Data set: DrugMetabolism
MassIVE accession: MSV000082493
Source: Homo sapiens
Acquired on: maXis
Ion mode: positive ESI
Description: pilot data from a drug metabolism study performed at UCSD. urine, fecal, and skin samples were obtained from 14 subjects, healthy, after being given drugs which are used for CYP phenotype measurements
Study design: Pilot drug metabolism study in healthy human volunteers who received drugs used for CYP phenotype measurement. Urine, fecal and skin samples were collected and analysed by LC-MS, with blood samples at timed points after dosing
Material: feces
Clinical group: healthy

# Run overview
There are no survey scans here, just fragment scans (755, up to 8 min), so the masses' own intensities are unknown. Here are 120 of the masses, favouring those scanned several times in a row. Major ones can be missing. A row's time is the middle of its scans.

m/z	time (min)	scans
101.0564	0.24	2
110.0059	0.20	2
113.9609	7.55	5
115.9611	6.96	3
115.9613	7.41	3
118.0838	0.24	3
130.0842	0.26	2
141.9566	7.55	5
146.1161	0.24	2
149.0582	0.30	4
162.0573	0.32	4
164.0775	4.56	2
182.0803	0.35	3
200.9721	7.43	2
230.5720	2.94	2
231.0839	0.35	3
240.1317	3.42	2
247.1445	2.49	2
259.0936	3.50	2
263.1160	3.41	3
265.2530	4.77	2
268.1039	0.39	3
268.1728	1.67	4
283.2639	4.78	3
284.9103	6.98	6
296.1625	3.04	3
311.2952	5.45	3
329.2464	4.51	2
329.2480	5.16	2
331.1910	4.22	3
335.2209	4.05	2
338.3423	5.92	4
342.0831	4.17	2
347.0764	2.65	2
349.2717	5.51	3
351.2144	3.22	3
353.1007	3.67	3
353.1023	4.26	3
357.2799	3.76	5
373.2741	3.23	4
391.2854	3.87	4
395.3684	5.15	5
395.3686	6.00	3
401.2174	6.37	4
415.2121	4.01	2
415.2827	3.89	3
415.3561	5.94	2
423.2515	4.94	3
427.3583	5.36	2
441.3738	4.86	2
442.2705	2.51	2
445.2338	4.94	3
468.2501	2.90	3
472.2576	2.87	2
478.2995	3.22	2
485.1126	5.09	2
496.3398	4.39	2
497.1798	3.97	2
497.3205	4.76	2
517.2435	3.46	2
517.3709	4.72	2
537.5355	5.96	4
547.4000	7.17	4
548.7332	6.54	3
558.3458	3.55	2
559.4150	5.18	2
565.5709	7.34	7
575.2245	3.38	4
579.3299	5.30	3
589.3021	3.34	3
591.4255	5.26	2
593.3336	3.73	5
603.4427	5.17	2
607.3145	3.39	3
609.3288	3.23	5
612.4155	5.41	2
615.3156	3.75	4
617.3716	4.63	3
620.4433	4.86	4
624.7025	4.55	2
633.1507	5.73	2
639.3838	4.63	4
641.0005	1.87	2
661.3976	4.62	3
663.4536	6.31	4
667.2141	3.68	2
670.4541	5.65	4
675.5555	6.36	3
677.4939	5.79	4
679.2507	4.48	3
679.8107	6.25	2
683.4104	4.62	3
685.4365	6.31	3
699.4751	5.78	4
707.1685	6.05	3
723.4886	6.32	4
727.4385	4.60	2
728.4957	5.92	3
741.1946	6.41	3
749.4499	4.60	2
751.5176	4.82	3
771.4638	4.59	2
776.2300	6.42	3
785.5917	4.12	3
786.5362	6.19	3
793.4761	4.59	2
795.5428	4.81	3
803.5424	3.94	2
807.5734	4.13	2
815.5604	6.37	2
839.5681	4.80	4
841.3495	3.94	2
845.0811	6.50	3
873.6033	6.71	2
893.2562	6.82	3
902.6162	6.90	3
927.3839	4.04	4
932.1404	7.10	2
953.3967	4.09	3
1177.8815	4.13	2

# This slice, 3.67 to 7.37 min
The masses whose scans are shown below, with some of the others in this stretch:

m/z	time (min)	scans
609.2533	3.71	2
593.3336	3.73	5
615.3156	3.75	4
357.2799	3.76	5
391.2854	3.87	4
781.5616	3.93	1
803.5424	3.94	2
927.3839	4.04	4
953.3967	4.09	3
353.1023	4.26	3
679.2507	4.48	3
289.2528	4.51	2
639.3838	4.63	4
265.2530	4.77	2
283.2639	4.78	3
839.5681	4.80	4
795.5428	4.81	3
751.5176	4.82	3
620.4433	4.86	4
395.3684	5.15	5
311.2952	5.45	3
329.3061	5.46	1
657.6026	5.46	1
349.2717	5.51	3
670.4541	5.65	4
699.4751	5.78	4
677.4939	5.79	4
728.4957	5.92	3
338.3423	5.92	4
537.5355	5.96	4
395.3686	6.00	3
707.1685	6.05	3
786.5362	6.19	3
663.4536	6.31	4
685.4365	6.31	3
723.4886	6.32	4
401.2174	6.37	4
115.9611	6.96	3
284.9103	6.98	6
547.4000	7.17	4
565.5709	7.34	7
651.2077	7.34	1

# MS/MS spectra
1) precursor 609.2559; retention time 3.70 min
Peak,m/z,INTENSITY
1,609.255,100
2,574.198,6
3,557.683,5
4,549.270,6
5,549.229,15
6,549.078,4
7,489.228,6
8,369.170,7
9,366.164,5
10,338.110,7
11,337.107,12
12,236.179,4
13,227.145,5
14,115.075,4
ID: Tentative composition C28H42NaO13+. This scan alone may not settle the call. Confidence 0.76.
Possible structures for C28H42O13 [M+Na]+ (probability): Taxumairol O, CC(=O)OC1CC2(O)C(O)C3C(O)(CO)C(O)CC(OC(C)=O)C3(C)C(OC(C)=O)C(OC(C)=O)C(=C1C)C2(C)C 0.14; not listed 0.86
Peaks: 115.075 C6H11O2+; 337.107 C11H22NaO10+; 369.170 C15H29O10+; 609.255 C28H42NaO13+ precursor

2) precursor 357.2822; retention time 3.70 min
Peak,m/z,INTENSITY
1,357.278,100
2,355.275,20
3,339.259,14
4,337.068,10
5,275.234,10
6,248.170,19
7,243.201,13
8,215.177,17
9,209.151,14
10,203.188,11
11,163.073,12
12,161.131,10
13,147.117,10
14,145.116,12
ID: Low-mass fragments fit 147.117 C11H15+.

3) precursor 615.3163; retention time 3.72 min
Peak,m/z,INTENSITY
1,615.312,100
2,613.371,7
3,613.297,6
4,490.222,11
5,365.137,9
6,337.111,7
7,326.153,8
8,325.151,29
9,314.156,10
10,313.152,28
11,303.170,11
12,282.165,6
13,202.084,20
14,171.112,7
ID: Likely formula C33H44N4O6 ([M+Na]+, ion C33H44N4NaO6+). This ion alone may not settle the call. Confidence 0.80.
Peaks: 171.112 C8H15N2O2+; 615.312 C33H44N4NaO6+ precursor

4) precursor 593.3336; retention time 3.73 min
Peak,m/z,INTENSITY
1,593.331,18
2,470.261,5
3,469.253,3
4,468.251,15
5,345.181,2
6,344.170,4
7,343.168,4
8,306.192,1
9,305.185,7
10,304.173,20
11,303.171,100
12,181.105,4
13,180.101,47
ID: Comes out with scan 3, and together they fit one molecule, C33H44N4O6, as [M+Na]+ there and [M+H]+ here. Likely Urobilinogen, CCC1=C(C)C(Cc2[nH]c(Cc3[nH]c(CC4NC(=O)C(C)=C4CC)c(C)c3CCC(=O)O)c(CCC(=O)O)c2C)NC1=O (C33H44N4O6, [M+H]+). Confidence 0.72.
Possible structures for C33H44N4O6 [M+H]+ (probability): Urobilinogen, CCC1=C(C)C(Cc2[nH]c(Cc3[nH]c(CC4NC(=O)C(C)=C4CC)c(C)c3CCC(=O)O)c(CCC(=O)O)c2C)NC1=O 0.72; CCC1=C(C)C(Cc2[nH]c(Cc3[nH]c(CC4NC(=O)C(CC)=C4C)c(C)c3CCC(=O)O)c(CCC(=O)O)c2C)NC1=O 0.06; not listed 0.22
Peaks: 180.101 C10H14NO2+; 305.185 C17H25N2O3+; 343.168 C24H23O2+; 470.261 C26H36N3O5+

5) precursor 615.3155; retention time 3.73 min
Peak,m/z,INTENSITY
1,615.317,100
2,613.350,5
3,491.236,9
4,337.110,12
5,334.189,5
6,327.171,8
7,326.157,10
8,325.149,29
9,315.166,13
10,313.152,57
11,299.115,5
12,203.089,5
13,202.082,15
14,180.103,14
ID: Elutes with scan 4, and the two masses fit one molecule, C33H44N4O6, as [M+H]+ there and [M+Na]+ here. So this ion is probably C33H44N4NaO6+.
Peaks: 180.103 C10H14NO2+; 615.317 C33H44N4NaO6+ precursor

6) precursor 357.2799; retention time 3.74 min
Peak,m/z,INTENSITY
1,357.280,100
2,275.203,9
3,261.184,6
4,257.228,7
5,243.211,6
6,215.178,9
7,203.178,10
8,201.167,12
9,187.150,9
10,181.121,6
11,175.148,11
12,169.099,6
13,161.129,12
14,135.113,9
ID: Tentative composition C24H37O2+.

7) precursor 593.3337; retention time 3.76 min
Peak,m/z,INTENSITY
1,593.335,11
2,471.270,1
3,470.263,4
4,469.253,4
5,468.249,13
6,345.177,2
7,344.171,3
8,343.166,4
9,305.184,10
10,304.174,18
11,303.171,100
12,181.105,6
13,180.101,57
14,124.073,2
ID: Elutes with scan 3, and together they fit one molecule, C33H44N4O6, as [M+Na]+ there and [M+H]+ here. [M+H]+ of C33H44N4O6; best candidate, uncertain: Urobilinogen, CCC1=C(C)C(Cc2[nH]c(Cc3[nH]c(CC4NC(=O)C(C)=C4CC)c(C)c3CCC(=O)O)c(CCC(=O)O)c2C)NC1=O. Confidence 0.65.
Possible structures for C33H44N4O6 [M+H]+ (probability): Urobilinogen, CCC1=C(C)C(Cc2[nH]c(Cc3[nH]c(CC4NC(=O)C(C)=C4CC)c(C)c3CCC(=O)O)c(CCC(=O)O)c2C)NC1=O 0.65; CCC1=C(C)C(Cc2[nH]c(Cc3[nH]c(CC4NC(=O)C(CC)=C4C)c(C)c3CCC(=O)O)c(CCC(=O)O)c2C)NC1=O 0.06; not listed 0.29
Peaks: 180.101 C10H14NO2+; 305.184 C17H25N2O3+; 593.335 C33H45N4O6+ precursor

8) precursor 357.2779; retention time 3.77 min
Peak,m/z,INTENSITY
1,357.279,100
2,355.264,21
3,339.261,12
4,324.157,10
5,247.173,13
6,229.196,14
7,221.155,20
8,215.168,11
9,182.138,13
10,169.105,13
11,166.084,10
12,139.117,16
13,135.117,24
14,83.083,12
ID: Tentative composition C24H37O2+.

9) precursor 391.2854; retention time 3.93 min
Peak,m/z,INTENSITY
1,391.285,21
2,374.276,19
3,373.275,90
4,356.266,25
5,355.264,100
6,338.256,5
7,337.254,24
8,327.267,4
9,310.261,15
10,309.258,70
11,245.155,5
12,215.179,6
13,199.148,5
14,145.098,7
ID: Level 2: 12-Ketolithocholic acid | C24H38O4 | [M+H]+ | C(=O)(O)CCC(C)C1CCC2C3CCC4CC(O)CCC4(C)C3CC(=O)C12C.
Peaks: 199.148 C15H19+; 215.179 C16H23+; 245.155 C16H21O2+; 309.258 C23H33+; 327.267 C23H35O+ (loss of CH2O2 + H2O); 337.254 C24H33O+ (loss of 3 H2O); 355.264 C24H35O2+ (loss of 2 H2O); 373.275 C24H37O3+ (loss of H2O); 391.285 C24H39O4+ precursor

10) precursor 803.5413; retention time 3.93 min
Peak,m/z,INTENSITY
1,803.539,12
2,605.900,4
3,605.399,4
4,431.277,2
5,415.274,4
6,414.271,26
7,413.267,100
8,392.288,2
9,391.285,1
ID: Comes out with scan 9, and the two masses fit one molecule, C24H38O4, as [M+H]+ there and [2M+Na]+ here. That would make the ion C48H76NaO8+.

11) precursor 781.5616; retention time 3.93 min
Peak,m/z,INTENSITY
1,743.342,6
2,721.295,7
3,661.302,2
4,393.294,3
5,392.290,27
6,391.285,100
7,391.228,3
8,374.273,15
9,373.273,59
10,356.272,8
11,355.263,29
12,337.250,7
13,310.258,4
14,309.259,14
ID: Elutes with scan 9, and together they fit one molecule, C24H38O4, as [M+H]+ there and [2M+H]+ here. The ion is then C48H77O8+.
Peaks: 309.259 C23H33+; 337.250 C24H33O+; 355.263 C24H35O2+; 373.273 C24H37O3+; 391.285 C24H39O4+

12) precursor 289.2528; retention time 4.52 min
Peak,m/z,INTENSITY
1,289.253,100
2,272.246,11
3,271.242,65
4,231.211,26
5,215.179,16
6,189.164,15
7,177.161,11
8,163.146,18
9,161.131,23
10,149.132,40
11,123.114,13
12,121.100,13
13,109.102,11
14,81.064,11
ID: Ion formula C20H33O+; adduct and structure open. Confidence 1.00.
Peaks: 109.102 C8H13+; 121.100 C9H13+; 149.132 C11H17+; 161.131 C12H17+; 163.146 C12H19+; 189.164 C14H21+; 215.179 C16H23+ (loss of C4H10O); 231.211 C17H27+ (loss of C3H6O); 271.242 C20H31+ (loss of H2O); 289.253 C20H33O+ precursor

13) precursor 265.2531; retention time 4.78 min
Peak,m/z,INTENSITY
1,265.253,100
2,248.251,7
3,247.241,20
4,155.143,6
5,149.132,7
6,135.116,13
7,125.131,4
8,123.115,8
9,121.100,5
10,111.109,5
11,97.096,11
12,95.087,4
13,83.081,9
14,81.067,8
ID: Ion formula C18H33O+; adduct and structure open. Confidence 1.00.
Peaks: 121.100 C9H13+; 123.115 C9H15+; 125.131 C9H17+; 135.116 C10H15+; 149.132 C11H17+; 155.143 C10H19O+; 247.241 C18H31+ (loss of H2O); 265.253 C18H33O+ precursor

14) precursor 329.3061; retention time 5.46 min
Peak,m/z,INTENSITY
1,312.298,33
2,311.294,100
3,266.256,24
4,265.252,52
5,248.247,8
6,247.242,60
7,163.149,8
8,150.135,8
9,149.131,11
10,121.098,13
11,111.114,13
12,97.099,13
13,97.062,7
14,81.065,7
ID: Likely formula C20H40O3 ([M+H]+, ion C20H41O3+). Confidence 0.97.
Possible structures for C20H40O3 [M+H]+ (probability): ethyl 12-hydroxyoctadecanoate, CCCCCCC(O)CCCCCCCCCCC(=O)OCC 0.09; ethyl 10-hydroxyoctadecanoate, CCCCCCCCC(O)CCCCCCCCC(=O)OCC 0.07; ethyl 9-hydroxyoctadecanoate, CCCCCCCCCC(O)CCCCCCCC(=O)OCC 0.06; not listed 0.78
Peaks: 149.131 C11H17+; 163.149 C12H19+; 247.242 C18H31+; 265.252 C18H33O+; 311.294 C20H39O2+ (loss of H2O)

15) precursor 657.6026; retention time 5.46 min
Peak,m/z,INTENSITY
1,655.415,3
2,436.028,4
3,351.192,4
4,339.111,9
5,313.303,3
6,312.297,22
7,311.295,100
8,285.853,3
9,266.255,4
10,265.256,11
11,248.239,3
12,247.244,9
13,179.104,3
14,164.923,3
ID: Elutes with scan 14, and together they fit one molecule, C20H40O3, as [M+H]+ there and [2M+H]+ here. So this ion is probably C40H81O6+.
Peaks: 311.295 C20H39O2+

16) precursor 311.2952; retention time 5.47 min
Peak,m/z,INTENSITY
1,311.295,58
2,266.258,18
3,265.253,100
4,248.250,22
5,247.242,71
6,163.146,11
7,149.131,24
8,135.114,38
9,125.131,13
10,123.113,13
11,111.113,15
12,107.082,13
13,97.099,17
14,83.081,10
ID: Appears at about the same time as scan 14, and together they fit one molecule, C20H40O3, as [M+H]+ there and [M+H-H2O]+ here. That would make the ion C20H39O2+.
Peaks: 125.131 C9H17+; 149.131 C11H17+; 163.146 C12H19+; 247.242 C18H31+; 265.253 C18H33O+ (loss of C2H6O); 311.295 C20H39O2+ precursor

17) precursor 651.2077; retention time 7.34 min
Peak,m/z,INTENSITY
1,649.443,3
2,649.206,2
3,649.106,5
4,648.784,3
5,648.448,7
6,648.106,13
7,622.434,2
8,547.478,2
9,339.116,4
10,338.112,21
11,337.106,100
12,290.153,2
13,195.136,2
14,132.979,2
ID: Tentative formulas, best first: C34H35O13+ 0.16.

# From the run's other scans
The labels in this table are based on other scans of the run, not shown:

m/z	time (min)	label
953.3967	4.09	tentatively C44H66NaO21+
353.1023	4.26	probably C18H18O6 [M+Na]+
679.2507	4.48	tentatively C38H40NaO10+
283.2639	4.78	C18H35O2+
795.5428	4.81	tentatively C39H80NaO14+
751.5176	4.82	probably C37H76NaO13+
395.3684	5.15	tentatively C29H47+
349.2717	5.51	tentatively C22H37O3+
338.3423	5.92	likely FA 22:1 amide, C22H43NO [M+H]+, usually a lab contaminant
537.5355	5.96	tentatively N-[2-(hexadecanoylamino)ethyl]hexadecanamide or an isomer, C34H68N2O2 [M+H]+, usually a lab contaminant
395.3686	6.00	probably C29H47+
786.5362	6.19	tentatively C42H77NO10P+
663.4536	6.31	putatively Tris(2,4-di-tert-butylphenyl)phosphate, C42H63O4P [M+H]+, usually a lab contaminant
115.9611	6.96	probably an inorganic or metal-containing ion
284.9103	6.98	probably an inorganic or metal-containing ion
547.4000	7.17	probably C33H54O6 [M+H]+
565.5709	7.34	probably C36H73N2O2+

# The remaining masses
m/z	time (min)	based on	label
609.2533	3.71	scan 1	tentatively C28H42NaO13+
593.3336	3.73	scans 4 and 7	likely Urobilinogen, C33H44N4O6 [M+H]+
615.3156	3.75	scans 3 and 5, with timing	probably [M+Na]+ of the molecule that gives 593.3336 (likely Urobilinogen)
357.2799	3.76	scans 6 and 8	tentatively C24H37O2+
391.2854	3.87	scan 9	putatively 12-Ketolithocholic acid, C24H38O4 [M+H]+
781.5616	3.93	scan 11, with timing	probably [2M+H]+ of the molecule that gives 391.2854 (putatively 12-Ketolithocholic acid)
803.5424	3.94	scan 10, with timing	probably [2M+Na]+ of the molecule that gives 391.2854 (putatively 12-Ketolithocholic acid)
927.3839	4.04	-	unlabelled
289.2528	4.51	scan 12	C20H33O+
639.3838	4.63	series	likely a PEG-type polymer or detergent, one of a series 44.026 Da apart in neutral mass
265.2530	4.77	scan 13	C18H33O+
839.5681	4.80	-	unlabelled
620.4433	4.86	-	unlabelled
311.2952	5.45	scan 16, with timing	probably [M+H-H2O]+ of the molecule that gives 329.3061 (C20H40O3)
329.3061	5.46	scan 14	probably C20H40O3 [M+H]+
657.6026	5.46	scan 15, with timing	probably [2M+H]+ of the molecule that gives 329.3061 (C20H40O3)
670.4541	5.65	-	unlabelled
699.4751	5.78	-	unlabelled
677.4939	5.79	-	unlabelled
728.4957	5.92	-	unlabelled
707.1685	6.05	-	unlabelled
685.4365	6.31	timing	probably [M+Na]+ of the molecule that gives 663.4536 (putatively Tris(2,4-di-tert-butylphenyl)phosphate), usually a lab contaminant
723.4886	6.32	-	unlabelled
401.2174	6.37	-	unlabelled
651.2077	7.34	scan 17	unlabelled

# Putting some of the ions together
- At 3.73 min, 2 masses probably come from one molecule, likely Urobilinogen (C33H44N4O6): 593.3336 [M+H]+ and 615.3156 [M+Na]+.
- At 3.87 min, 3 masses probably come from one molecule, putatively 12-Ketolithocholic acid (C24H38O4): 391.2854 [M+H]+, 781.5616 [2M+H]+ and 803.5424 [2M+Na]+.
- At 5.46 min, 3 masses probably come from one molecule, C20H40O3: 329.3061 [M+H]+, 311.2952 [M+H-H2O]+ and 657.6026 [2M+H]+.
- At 6.31 min, 2 masses probably come from one molecule, putatively Tris(2,4-di-tert-butylphenyl)phosphate (C42H63O4P), usually a lab contaminant: 663.4536 [M+H]+ and 685.4365 [M+Na]+.